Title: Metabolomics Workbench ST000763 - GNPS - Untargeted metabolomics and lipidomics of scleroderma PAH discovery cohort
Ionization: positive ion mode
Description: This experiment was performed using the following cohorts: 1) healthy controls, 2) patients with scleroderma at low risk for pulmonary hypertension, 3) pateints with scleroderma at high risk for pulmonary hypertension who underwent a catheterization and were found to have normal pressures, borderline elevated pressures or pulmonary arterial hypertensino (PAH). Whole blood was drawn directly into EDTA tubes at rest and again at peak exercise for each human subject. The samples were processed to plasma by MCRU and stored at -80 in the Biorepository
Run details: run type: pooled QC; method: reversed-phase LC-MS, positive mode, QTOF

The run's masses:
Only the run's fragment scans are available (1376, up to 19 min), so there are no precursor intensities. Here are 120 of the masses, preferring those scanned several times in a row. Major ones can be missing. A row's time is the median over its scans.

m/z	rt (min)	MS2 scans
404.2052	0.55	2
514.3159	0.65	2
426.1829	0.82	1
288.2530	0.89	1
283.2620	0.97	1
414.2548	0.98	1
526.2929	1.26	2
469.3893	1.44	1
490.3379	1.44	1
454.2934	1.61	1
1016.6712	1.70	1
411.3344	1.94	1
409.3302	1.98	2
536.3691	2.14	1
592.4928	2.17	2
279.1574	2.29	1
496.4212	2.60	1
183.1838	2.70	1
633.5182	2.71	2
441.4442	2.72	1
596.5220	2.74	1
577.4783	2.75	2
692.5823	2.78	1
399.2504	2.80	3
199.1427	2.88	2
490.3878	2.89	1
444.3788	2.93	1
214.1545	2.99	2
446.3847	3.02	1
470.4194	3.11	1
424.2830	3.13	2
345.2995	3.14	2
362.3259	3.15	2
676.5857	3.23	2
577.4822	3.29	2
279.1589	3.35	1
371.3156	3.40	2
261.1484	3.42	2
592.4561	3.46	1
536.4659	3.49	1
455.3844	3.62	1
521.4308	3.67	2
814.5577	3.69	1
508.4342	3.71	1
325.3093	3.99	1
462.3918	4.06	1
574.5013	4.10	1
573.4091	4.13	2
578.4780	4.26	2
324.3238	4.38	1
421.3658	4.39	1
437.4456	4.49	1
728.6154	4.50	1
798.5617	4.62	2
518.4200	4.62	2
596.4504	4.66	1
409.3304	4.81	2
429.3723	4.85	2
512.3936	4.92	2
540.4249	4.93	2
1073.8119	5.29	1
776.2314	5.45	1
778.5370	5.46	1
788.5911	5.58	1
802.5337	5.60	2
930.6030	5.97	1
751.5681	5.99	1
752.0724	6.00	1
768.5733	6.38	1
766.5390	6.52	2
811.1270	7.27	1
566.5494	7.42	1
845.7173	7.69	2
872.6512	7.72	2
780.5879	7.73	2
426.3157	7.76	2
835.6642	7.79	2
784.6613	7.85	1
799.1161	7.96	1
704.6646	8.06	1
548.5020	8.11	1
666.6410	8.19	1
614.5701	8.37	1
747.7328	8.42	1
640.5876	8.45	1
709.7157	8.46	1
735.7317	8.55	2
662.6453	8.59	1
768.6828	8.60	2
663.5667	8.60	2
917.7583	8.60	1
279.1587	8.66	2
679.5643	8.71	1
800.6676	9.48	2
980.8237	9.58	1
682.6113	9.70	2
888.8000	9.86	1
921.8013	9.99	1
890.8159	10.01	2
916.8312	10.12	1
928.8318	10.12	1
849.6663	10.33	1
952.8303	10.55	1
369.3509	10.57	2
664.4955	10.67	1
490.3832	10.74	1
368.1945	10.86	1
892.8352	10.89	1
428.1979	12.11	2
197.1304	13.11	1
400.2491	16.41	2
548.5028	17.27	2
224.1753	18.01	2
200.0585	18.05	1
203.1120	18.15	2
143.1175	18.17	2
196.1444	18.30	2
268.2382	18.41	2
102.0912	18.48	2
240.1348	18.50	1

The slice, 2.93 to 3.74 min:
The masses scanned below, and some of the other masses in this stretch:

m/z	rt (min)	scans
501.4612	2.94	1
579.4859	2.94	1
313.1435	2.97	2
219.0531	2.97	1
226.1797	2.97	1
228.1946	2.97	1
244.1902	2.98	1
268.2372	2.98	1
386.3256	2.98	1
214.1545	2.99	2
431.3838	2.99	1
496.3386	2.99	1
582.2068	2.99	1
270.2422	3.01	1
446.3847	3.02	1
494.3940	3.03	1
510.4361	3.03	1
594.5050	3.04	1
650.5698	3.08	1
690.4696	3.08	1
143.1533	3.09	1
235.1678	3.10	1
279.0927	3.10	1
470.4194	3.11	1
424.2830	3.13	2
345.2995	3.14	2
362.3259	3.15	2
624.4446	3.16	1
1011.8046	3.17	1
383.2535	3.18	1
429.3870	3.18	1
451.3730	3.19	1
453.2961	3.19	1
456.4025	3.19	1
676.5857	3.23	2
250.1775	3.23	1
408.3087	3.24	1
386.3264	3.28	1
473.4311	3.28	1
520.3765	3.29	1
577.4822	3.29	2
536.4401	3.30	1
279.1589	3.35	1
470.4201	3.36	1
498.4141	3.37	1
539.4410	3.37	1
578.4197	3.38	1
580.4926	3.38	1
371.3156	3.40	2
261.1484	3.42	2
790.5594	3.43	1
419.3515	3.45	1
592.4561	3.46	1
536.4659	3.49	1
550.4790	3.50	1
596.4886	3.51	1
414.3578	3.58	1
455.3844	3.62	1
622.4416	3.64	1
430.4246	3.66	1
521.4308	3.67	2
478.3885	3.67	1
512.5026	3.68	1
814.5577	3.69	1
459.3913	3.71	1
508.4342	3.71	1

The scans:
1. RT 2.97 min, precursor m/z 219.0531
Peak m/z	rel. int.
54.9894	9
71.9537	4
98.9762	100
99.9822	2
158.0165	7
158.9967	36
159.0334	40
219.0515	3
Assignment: Reads as metal adduct ion.

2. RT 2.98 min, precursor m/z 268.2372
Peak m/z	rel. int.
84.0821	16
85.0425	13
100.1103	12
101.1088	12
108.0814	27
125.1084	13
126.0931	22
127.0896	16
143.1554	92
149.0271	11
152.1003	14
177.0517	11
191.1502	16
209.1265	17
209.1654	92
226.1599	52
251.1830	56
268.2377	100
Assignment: Neutral losses: C3H9N to 209.1654. Fragments with one fitting formula: 143.1554 C8H19N2+, 108.0814 C7H10N+.

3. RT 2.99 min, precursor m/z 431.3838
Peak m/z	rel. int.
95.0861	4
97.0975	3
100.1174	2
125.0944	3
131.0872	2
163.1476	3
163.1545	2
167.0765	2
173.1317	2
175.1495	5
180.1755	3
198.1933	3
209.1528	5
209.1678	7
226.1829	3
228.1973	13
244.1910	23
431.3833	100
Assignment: Tentative formulas, best first: C24H51N2O4+ 0.33. Fragments with one fitting formula: 163.1545 C6H19N4O+, 163.1476 C12H19+, 95.0861 C7H11+.

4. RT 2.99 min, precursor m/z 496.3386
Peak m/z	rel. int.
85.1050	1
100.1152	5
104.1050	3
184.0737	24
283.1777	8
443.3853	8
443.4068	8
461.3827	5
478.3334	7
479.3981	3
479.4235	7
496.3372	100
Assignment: The ion is C24H51NO7P+. A better scan would help confirm this.

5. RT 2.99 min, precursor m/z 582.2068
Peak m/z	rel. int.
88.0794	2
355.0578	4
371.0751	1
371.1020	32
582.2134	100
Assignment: Reads as siloxane background ion. A better scan would help confirm this.

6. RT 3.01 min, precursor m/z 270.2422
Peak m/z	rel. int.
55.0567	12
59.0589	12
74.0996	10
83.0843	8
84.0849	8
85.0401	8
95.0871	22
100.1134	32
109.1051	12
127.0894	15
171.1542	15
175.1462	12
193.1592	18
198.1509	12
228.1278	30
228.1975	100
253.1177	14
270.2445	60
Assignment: C16H32NO2+; most likely C16H31NO2 as [M+H]+. No structure assigned.

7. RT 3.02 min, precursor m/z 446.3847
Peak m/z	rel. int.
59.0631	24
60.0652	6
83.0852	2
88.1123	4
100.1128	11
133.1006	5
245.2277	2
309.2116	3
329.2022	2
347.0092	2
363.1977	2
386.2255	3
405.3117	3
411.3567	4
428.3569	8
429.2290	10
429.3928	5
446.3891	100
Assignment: Fragments with one fitting formula: 133.1006 C10H13+, 100.1128 C6H14N+, 88.1123 C5H14N+, 83.0852 C6H11+.

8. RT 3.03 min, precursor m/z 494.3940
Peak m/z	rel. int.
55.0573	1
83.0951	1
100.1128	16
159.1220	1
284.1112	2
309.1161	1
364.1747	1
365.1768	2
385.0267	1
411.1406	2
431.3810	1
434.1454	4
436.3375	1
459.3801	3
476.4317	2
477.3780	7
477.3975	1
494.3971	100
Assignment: Fragments with one fitting formula: 100.1128 C6H14N+.

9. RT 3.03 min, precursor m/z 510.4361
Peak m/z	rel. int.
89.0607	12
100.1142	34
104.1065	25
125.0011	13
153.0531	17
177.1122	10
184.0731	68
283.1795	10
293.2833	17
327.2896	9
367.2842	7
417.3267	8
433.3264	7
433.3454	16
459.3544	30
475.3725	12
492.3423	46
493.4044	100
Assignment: Fragments with one fitting formula: 104.1065 C5H14NO+, 89.0607 C4H9O2+. Possible markers: 104.1065 (choline).

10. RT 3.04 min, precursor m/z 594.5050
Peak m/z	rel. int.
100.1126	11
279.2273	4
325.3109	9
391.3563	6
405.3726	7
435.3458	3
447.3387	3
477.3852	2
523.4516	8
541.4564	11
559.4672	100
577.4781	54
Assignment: Best ion formula, uncertain: C36H68NO5+. Another ion of the same compound would help confirm this.

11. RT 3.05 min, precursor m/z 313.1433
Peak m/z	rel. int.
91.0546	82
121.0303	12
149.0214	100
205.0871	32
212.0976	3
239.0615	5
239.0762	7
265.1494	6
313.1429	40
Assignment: The ion is C19H21O4+. Likely class: Benzene and substituted derivatives. A better scan would help confirm this.
Peak formulas, by exact mass:
- 91.0546 C7H7+
- 205.0871 C12H13O3+ (loss of C7H8O)
- 313.1429 precursor

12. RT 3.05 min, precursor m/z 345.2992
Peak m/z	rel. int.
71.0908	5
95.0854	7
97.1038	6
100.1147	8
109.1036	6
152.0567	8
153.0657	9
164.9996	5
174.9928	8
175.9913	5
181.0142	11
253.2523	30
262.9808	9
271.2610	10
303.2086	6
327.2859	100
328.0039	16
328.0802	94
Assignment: The ion is C20H41O4+. A better scan would help confirm this.

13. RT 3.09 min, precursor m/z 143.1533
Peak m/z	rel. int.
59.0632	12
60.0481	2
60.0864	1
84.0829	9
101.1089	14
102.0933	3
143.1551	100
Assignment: Best ion formula, uncertain: C8H19N2+. This spectrum alone may not be enough to confirm it.

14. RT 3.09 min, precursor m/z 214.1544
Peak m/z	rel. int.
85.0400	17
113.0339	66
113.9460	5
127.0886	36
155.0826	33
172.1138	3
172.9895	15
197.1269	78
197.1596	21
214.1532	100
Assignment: Neutral losses: C3H9N to 155.0826. Fragments with one fitting formula: 113.0339 C4H5N2O2+, 85.0400 C3H5N2O+.

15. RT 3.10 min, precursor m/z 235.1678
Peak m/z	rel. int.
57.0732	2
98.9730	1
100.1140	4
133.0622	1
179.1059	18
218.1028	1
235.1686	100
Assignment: C15H23O2+; most likely C15H22O2 as [M+H]+. No structure assigned. A better scan would help confirm this.
Peak formulas, by exact mass:
- 179.1059 C11H15O2+ (loss of C4H8)
- 235.1686 precursor
Possible structures for C15H22O2 [M+H]+ (probability):
- 3,5-Ditert-butyl-4-hydroxybenzaldehyde, CC(C)(C)c1cc(C=O)cc(C(C)(C)C)c1O, p=0.39
- 3,5-Di-tert-butylsalicylaldehyde, CC(C)(C)c1cc(C=O)c(O)c(C(C)(C)C)c1, p=0.19
- 3,5-Di-tert-butylbenzoic acid, CC(C)(C)c1cc(C(=O)O)cc(C(C)(C)C)c1, p=0.03
- something else, p=0.39

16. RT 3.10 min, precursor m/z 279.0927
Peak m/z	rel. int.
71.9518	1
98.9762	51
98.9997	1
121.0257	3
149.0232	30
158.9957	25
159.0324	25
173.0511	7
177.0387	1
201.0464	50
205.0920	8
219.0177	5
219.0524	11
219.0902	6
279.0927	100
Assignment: The ion is C18H16OP+.

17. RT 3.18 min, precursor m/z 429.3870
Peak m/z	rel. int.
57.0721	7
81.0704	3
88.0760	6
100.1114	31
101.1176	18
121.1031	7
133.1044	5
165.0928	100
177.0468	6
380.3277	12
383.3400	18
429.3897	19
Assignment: Fragments with one fitting formula: 100.1114 C6H14N+, 88.0760 C4H10NO+.

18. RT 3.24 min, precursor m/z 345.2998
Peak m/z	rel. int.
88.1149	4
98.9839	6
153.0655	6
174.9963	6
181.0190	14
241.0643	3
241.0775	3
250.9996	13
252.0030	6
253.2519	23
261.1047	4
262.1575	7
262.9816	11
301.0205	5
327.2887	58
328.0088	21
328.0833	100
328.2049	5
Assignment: The ion is C20H41O4+. Much of the strong signal is not assigned to this ion.

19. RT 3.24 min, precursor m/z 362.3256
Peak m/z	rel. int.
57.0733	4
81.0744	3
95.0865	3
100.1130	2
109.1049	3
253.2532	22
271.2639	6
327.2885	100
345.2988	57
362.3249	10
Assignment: Probably MG 17:0, C20H40O4, as [M+NH4]+.
Peak formulas, by exact mass:
- 253.2532 C17H33O+
- 271.2639 C17H35O2+ (loss of C3H9NO2)
- 327.2885 C20H39O3+ (loss of H2O + NH3)
- 345.2988 C20H41O4+ (loss of NH3)
- 362.3249 precursor

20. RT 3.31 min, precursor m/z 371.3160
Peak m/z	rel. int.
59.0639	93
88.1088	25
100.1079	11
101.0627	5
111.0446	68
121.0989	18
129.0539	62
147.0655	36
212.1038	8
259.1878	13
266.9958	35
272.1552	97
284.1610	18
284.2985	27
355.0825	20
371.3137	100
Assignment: The ion is C22H43O4+. A better scan would help confirm this.

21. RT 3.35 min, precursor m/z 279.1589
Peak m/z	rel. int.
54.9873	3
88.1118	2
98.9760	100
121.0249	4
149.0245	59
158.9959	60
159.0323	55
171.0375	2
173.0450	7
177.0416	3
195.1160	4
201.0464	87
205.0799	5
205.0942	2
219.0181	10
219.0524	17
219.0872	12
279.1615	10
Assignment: Likely calcium adduct ion: CaC10H27N2O4+.

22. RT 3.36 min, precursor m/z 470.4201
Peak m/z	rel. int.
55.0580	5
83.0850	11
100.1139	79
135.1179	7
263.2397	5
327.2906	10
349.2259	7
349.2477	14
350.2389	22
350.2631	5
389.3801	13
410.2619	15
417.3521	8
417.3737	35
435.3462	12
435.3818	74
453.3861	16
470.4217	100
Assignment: The ion is C28H56NO4+. A better scan would help confirm this.

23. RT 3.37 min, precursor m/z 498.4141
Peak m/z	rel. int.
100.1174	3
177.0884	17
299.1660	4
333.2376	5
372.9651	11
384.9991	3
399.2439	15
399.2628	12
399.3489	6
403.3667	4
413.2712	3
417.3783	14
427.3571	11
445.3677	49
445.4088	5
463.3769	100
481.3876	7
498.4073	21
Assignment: Tentative formulas, best first: C29H56NO5+ 0.69. Assuming C29H56NO5+: assigned product ions: 481.3876 C29H53O5+, 463.3769 C29H51O4+, 445.3677 C29H49O3+, 427.3571 C29H47O2+, 399.3489 C24H47O4+. Neutral losses: H2O + NH3 to 463.3769.

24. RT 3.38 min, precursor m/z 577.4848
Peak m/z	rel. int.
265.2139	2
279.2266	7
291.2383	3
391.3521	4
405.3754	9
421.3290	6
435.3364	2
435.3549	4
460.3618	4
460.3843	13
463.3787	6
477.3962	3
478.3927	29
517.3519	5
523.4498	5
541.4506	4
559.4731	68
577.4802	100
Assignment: Best ion formula, uncertain: C36H65O5+. A better scan would help confirm this.
Peak formulas, by exact mass:
- 405.3754 C27H49O2+ (loss of C9H16O3)
- 421.3290 C26H45O4+ (loss of C10H20O)
- 463.3787 C29H51O4+ (loss of C7H14O)
- 477.3962 C30H53O4+ (loss of C6H12O)
- 523.4498 C36H59O2+ (loss of 3 H2O)
- 559.4731 C36H63O4+ (loss of H2O)
- 577.4802 precursor

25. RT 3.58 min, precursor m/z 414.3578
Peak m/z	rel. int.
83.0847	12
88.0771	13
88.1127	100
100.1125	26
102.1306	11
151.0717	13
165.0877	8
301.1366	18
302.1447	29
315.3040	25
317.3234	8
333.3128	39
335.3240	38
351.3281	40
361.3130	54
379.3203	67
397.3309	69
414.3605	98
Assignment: The ion is C24H48NO4+. A better scan would help confirm this.
Peak formulas, by exact mass:
- 83.0847 C6H11+
- 315.3040 C23H39+
- 351.3281 C23H43O2+ (loss of CH5NO2)
- 379.3203 C24H43O3+ (loss of H2O + NH3)
- 397.3309 C24H45O4+ (loss of NH3)
- 414.3605 precursor

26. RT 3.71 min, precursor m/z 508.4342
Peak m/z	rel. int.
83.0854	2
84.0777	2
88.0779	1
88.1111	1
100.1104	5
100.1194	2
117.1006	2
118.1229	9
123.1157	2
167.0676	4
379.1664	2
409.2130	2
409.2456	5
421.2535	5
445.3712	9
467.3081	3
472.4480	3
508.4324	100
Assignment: Fragments with one fitting formula: 118.1229 C6H16NO+, 88.1111 C5H14N+, 83.0854 C6H11+.

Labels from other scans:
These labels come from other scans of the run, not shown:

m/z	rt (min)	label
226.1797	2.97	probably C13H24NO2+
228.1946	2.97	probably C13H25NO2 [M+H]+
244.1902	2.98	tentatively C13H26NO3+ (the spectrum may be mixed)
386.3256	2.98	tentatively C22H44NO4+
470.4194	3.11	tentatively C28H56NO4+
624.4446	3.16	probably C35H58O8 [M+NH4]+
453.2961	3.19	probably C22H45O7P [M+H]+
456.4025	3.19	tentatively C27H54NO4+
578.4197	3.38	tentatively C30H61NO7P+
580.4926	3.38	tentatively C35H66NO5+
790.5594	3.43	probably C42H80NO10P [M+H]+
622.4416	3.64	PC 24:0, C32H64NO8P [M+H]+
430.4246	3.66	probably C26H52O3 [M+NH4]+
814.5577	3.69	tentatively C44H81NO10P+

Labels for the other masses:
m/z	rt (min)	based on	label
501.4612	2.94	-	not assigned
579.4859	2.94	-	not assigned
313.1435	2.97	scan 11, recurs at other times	probably C19H21O4+ (perhaps background, or a peak's tail)
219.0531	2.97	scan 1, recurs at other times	probably a metal adduct ion (perhaps background, or a peak's tail)
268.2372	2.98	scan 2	not assigned
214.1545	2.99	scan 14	not assigned
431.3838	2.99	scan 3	not assigned
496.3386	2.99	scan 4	probably C24H51NO7P+
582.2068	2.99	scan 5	probably a siloxane background ion
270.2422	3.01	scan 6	probably C16H31NO2 [M+H]+
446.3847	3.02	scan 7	not assigned
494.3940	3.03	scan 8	not assigned
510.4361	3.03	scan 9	not assigned
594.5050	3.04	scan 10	tentatively C36H68NO5+
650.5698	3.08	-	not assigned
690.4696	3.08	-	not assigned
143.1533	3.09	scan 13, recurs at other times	tentatively C8H19N2+ (perhaps background, or a peak's tail)
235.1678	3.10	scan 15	probably C15H22O2 [M+H]+
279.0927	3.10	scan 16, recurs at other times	probably C18H16OP+ (perhaps background, or a peak's tail)
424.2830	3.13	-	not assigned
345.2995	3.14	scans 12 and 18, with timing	probably [M+H]+ of the molecule that gives 362.3259 (likely MG 17:0)
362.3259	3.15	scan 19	likely MG 17:0, C20H40O4 [M+NH4]+
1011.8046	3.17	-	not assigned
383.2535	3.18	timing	probably [M+K]+ of the molecule that gives 362.3259 (likely MG 17:0)
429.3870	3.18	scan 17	not assigned
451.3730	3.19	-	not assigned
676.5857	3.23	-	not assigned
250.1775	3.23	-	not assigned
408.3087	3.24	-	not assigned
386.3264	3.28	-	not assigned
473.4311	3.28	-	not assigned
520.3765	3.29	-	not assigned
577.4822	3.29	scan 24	tentatively C36H65O5+
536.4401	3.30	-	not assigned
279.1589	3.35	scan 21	probably a calcium adduct ion
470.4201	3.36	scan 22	probably C28H56NO4+
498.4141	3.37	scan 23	not assigned
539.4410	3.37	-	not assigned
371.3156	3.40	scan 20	probably C22H43O4+
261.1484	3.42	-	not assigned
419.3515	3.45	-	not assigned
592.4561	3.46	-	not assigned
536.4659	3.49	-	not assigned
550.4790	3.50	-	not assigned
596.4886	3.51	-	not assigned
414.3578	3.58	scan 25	probably C24H48NO4+
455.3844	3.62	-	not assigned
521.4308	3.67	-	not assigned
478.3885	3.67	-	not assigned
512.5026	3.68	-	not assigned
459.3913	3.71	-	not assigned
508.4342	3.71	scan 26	not assigned

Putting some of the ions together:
- At 3.15 min, 3 masses probably come from one molecule, likely MG 17:0 (C20H40O4): 362.3259 [M+NH4]+, 345.2995 [M+H]+ and 383.2535 [M+K]+.